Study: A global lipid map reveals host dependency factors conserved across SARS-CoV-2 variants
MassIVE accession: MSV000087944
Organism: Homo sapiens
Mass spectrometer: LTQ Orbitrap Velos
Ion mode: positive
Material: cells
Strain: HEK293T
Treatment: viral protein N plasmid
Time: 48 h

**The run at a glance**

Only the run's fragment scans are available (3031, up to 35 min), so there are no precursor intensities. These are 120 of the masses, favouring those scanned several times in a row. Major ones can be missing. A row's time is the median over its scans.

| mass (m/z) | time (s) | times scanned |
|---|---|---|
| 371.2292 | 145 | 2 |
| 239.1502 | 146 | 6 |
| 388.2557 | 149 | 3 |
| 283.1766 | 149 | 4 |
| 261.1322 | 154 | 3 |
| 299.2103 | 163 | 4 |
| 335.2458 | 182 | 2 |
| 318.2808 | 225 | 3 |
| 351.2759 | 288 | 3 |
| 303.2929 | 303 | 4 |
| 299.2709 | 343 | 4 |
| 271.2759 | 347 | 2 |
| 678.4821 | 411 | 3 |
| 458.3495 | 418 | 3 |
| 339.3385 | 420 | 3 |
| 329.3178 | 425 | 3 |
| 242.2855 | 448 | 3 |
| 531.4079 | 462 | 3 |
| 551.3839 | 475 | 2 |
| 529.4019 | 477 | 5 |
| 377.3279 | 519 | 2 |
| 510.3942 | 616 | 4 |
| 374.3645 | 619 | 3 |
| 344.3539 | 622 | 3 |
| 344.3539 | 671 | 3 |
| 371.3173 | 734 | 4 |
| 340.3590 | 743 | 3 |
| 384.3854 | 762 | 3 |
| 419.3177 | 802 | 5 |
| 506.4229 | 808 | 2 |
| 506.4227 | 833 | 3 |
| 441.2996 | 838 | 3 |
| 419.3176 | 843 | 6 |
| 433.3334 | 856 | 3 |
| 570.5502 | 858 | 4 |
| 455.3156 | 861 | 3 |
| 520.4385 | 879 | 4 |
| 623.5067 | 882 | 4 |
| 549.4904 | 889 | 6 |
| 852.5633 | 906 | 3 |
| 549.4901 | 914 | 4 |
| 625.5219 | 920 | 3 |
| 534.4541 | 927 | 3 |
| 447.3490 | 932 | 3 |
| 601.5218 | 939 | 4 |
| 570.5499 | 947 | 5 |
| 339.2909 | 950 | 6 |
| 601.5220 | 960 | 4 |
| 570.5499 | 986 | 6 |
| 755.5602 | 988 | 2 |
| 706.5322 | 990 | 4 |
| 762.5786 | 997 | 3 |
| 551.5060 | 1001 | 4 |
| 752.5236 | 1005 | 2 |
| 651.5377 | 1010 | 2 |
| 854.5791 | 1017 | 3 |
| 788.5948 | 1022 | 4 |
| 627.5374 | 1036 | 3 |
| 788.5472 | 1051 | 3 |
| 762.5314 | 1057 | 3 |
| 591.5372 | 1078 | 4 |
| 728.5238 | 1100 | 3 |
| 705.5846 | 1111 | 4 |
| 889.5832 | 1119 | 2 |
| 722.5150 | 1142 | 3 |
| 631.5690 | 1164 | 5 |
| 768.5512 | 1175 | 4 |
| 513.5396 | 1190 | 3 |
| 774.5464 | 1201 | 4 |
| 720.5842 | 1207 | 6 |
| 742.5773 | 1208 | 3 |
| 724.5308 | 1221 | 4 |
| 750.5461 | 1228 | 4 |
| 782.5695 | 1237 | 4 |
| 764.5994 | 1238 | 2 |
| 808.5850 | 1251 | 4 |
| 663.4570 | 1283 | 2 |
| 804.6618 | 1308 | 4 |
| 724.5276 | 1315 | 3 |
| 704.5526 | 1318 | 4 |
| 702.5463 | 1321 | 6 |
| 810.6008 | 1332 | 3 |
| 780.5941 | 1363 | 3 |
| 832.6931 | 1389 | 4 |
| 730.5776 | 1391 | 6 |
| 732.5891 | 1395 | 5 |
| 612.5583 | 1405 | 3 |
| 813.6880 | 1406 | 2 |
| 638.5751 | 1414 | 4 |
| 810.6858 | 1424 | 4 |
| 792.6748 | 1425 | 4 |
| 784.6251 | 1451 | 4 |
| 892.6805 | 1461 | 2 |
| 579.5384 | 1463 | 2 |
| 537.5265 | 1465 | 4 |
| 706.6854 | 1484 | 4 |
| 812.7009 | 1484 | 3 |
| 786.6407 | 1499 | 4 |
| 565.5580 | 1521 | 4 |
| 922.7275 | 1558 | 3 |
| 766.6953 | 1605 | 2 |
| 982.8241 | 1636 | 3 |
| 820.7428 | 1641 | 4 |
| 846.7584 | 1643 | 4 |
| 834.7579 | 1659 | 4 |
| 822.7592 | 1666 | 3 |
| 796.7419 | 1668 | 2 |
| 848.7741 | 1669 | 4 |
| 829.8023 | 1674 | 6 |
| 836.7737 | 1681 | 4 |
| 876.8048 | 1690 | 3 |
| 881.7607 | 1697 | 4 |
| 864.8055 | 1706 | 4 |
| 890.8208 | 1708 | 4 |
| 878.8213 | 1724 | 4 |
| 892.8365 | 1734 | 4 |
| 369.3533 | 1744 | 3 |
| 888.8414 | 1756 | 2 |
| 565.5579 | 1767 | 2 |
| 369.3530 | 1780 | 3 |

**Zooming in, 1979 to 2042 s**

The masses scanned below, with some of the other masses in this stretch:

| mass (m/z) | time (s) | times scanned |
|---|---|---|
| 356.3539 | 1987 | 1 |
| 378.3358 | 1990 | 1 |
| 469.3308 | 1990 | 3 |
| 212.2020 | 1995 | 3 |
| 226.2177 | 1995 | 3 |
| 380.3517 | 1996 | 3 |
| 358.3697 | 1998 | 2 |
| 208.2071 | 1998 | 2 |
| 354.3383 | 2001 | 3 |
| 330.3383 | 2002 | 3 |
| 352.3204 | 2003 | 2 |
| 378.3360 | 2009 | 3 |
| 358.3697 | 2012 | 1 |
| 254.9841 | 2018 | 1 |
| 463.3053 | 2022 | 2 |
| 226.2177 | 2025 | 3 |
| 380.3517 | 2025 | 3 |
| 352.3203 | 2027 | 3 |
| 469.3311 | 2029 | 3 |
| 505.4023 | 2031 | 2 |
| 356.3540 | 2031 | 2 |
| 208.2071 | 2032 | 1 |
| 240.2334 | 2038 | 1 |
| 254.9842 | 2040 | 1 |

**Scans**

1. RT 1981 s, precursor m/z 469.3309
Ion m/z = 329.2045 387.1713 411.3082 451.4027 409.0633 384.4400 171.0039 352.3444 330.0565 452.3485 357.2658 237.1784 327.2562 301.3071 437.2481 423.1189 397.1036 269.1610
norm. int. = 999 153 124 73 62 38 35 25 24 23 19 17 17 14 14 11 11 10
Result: Best ion formula, uncertain: C28H46NaO4+. This scan alone may not settle the call. Much of the strong signal is not assigned to this ion.

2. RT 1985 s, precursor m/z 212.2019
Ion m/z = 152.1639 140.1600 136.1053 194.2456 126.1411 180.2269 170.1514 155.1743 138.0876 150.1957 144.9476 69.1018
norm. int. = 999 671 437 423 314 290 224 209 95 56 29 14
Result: Best ion formula, uncertain: C13H26NO+. Much of the strong signal is not assigned to this ion.

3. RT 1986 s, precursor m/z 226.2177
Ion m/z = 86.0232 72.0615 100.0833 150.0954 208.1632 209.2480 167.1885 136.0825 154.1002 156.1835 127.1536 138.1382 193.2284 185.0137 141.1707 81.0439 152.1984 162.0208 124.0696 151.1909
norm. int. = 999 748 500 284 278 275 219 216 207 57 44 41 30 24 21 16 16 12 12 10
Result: Best ion formula, uncertain: C14H28NO+. This scan alone may not settle the call. Much of the strong signal is not assigned to this ion.

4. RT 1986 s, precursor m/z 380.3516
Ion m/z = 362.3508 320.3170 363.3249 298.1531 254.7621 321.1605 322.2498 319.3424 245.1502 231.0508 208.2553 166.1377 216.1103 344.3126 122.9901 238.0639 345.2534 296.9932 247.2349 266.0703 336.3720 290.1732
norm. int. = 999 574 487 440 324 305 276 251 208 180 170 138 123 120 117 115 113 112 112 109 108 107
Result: Best ion formula, uncertain: C22H47NNaO2+. This ion alone may not settle the call. Much of the strong signal is not assigned to this ion.

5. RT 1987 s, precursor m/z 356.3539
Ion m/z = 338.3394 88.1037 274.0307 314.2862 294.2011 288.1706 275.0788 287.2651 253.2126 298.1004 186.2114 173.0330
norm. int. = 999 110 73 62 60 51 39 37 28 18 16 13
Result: Best ion formula, uncertain: C22H46NO2+.

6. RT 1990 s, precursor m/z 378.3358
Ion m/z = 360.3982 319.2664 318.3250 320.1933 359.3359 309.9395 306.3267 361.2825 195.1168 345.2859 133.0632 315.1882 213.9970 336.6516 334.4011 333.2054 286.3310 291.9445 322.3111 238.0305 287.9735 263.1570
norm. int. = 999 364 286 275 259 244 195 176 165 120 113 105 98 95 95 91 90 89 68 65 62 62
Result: Ion formula C22H45NNaO2+; adduct and structure open. This ion alone may not settle the call. Much of the strong signal is not assigned to this ion.

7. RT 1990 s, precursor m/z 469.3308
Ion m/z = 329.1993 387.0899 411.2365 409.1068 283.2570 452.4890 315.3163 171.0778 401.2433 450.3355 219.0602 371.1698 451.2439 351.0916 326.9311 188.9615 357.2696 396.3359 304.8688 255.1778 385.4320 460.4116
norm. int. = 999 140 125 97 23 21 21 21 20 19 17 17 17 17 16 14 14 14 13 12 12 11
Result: Best ion formula, uncertain: C28H46NaO4+. This scan alone may not settle the call. Much of the strong signal is not assigned to this ion.

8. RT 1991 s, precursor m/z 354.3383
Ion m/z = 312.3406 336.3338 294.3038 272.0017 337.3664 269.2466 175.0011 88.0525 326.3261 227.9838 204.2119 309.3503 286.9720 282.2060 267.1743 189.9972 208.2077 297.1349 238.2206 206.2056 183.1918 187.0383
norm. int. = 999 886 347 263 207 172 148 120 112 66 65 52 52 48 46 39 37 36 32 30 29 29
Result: Best ion formula, uncertain: C22H44NO2+. Much of the strong signal is not assigned to this ion.

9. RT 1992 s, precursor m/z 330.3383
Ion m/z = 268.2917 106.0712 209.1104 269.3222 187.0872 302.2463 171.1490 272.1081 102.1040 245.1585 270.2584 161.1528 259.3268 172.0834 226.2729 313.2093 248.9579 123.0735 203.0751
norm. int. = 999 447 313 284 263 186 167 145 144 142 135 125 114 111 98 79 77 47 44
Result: Ion formula C20H44NO2+; adduct and structure open. Much of the strong signal is not assigned to this ion.

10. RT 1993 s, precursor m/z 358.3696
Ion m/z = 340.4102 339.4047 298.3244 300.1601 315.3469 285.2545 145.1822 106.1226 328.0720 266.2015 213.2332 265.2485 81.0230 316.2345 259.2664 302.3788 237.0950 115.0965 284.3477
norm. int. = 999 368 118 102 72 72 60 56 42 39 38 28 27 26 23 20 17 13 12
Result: Best ion formula, uncertain: C22H48NO2+.

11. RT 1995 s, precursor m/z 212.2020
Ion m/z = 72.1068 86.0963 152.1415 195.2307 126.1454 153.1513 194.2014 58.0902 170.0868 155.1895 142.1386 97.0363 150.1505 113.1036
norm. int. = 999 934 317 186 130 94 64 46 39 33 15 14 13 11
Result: Best ion formula, uncertain: C13H26NO+. This scan alone may not settle the call. Much of the strong signal is not assigned to this ion.

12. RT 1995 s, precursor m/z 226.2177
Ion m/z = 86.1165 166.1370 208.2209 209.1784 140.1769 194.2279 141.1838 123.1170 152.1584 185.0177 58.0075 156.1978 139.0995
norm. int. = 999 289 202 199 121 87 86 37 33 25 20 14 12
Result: Best ion formula, uncertain: C14H28NO+. This scan alone may not settle the call. Much of the strong signal is not assigned to this ion.

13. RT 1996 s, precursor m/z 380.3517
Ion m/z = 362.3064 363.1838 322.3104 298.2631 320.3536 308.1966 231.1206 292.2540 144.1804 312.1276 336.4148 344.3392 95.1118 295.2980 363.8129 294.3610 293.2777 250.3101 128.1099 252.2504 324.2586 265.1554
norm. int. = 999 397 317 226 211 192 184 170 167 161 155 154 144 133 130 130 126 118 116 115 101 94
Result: Ion formula C22H47NNaO2+; adduct and structure open. This ion alone may not settle the call. Much of the strong signal is not assigned to this ion.

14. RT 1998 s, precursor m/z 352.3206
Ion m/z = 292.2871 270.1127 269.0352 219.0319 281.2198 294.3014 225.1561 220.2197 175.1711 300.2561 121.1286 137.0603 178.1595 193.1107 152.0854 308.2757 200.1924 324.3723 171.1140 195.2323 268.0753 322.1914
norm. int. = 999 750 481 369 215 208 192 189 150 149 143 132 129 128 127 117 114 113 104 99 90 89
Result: Best ion formula, uncertain: C20H43NNaO2+. This ion alone may not settle the call. Much of the strong signal is not assigned to this ion.

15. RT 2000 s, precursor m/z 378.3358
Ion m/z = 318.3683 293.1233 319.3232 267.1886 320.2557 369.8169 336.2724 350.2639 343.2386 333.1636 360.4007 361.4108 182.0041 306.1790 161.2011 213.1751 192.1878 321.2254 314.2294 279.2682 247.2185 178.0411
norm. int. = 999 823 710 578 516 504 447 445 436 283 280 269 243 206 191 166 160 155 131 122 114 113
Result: Ion formula C22H45NNaO2+; adduct and structure open. This ion alone may not settle the call. Much of the strong signal is not assigned to this ion.

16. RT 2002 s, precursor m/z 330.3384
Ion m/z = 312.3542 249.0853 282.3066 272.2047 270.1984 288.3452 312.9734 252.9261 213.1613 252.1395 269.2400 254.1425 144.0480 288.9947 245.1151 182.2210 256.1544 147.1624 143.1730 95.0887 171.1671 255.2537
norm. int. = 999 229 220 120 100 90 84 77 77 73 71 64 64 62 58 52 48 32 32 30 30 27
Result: Best ion formula, uncertain: C20H44NO2+. Much of the strong signal is not assigned to this ion.

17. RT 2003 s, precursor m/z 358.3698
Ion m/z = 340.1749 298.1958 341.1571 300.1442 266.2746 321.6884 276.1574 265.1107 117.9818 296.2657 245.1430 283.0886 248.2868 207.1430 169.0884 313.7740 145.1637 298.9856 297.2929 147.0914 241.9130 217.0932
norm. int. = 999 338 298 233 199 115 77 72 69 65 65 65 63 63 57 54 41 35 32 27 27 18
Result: Best ion formula, uncertain: C22H48NO2+. Much of the strong signal is not assigned to this ion.

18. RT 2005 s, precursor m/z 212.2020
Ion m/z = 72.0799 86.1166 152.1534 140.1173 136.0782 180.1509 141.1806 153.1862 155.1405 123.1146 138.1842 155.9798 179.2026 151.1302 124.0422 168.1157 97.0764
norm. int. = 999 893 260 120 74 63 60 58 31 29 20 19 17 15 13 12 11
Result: Best ion formula, uncertain: C13H26NO+. This scan alone may not settle the call. Much of the strong signal is not assigned to this ion.

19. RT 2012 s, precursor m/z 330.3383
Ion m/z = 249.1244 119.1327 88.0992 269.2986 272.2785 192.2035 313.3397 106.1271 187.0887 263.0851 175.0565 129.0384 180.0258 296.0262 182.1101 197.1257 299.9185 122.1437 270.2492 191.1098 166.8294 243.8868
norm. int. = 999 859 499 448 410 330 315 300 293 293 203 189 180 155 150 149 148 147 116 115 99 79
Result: Best ion formula, uncertain: C20H44NO2+. Much of the strong signal is not assigned to this ion.

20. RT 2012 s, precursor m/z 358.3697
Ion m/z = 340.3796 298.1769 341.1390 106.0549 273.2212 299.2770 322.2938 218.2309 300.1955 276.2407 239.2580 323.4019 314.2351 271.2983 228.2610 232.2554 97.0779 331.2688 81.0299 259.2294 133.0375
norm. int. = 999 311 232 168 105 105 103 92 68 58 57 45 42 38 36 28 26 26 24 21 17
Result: Best ion formula, uncertain: C22H48NO2+.

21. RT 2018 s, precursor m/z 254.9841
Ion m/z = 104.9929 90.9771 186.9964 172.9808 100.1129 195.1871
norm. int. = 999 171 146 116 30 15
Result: Likely salt cluster ion: C5H7O6Na4+. Estimated probability 0.97.

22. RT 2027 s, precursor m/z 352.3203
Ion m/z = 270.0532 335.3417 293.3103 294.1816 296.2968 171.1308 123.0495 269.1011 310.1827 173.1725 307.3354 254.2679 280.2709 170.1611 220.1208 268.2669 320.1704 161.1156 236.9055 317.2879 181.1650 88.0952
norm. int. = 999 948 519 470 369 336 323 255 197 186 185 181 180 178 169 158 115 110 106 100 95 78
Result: Best ion formula, uncertain: C20H43NNaO2+. This ion alone may not settle the call. Much of the strong signal is not assigned to this ion.

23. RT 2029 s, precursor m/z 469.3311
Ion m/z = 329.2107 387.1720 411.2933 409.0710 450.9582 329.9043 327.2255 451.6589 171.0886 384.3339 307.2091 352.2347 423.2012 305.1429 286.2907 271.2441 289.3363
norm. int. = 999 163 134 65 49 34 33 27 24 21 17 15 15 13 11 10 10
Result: Best ion formula, uncertain: C28H46NaO4+. Estimated probability 0.76.
Peaks: 329.2107: C19H30NaO3+

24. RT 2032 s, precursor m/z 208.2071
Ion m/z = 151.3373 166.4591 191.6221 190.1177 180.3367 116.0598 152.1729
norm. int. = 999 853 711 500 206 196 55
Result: Best ion formula, uncertain: C14H26N+. Much of the strong signal is not assigned to this ion.

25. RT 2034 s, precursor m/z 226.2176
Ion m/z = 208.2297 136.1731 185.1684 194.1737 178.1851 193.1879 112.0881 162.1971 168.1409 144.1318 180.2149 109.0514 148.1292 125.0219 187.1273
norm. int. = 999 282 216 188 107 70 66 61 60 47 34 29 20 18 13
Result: Best ion formula, uncertain: C14H28NO+. This scan alone may not settle the call. Much of the strong signal is not assigned to this ion.

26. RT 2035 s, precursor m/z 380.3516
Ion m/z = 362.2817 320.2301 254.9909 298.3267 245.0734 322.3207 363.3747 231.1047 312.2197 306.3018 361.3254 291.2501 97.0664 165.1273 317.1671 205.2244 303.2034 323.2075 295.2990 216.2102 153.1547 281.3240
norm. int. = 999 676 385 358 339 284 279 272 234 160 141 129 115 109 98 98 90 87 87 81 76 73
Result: Ion formula C22H47NNaO2+; adduct and structure open. This ion alone may not settle the call. Much of the strong signal is not assigned to this ion.

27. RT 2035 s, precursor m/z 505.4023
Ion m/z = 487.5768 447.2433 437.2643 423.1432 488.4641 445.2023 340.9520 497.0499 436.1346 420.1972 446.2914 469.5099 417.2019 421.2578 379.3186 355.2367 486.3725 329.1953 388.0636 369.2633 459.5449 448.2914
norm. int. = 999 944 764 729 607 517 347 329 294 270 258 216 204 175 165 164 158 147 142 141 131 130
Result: Best ion formula, uncertain: C30H53N2O4+. This scan alone may not settle the call. Much of the strong signal is not assigned to this ion.

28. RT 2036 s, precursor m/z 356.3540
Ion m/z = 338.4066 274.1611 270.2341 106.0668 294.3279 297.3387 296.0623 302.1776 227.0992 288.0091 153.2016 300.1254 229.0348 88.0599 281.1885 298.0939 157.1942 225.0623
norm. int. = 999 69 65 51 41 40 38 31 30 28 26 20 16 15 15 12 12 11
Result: Ion formula C22H46NO2+; adduct and structure open. Much of the strong signal is not assigned to this ion.

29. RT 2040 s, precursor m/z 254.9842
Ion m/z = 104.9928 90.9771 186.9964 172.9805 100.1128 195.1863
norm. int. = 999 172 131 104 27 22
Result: Likely salt cluster ion: C5H7O6Na4+. Estimated probability 0.97.

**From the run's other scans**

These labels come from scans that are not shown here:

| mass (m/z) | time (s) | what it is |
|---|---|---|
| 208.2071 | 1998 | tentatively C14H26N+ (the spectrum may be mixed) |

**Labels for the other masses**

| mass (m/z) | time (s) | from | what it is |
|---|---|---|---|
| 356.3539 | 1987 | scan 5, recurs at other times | tentatively C22H46NO2+ (perhaps background, or a peak's tail) |
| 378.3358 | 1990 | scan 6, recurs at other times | probably C22H45NNaO2+ (the spectrum may be mixed) (perhaps background, or a peak's tail) |
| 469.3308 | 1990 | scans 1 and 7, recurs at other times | tentatively C28H46NaO4+ (the spectrum may be mixed) (perhaps background, or a peak's tail) |
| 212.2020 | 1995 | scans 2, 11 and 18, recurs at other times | tentatively C13H26NO+ (the spectrum may be mixed) (perhaps background, or a peak's tail) |
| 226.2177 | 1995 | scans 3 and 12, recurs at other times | tentatively C14H28NO+ (the spectrum may be mixed) (perhaps background, or a peak's tail) |
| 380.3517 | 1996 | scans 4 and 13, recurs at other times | tentatively C22H47NNaO2+ (the spectrum may be mixed) (perhaps background, or a peak's tail) |
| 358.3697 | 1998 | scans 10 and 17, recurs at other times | tentatively C22H48NO2+ (perhaps background, or a peak's tail) |
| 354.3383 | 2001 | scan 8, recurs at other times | tentatively C22H44NO2+ (the spectrum may be mixed) (perhaps background, or a peak's tail) |
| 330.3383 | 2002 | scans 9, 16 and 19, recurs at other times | probably C20H44NO2+ (the spectrum may be mixed) (perhaps background, or a peak's tail) |
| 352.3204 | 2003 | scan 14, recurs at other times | tentatively C20H43NNaO2+ (the spectrum may be mixed) (perhaps background, or a peak's tail) |
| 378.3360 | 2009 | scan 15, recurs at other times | probably C22H45NNaO2+ (the spectrum may be mixed) (perhaps background, or a peak's tail) |
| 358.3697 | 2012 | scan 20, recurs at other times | tentatively C22H48NO2+ (perhaps background, or a peak's tail) |
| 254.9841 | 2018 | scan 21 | probably a salt cluster ion |
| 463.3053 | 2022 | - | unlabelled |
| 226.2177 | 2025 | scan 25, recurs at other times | tentatively C14H28NO+ (the spectrum may be mixed) (perhaps background, or a peak's tail) |
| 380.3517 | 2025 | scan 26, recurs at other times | probably C22H47NNaO2+ (the spectrum may be mixed) (perhaps background, or a peak's tail) |
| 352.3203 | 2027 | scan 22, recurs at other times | tentatively C20H43NNaO2+ (the spectrum may be mixed) (perhaps background, or a peak's tail) |
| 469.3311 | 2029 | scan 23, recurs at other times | tentatively C28H46NaO4+ (perhaps background, or a peak's tail) |
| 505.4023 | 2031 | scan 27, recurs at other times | tentatively C30H53N2O4+ (the spectrum may be mixed) (perhaps background, or a peak's tail) |
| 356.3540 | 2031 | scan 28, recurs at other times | probably C22H46NO2+ (the spectrum may be mixed) (perhaps background, or a peak's tail) |
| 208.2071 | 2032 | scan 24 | tentatively C14H26N+ (the spectrum may be mixed) |
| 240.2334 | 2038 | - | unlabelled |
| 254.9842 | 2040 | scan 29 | probably a salt cluster ion |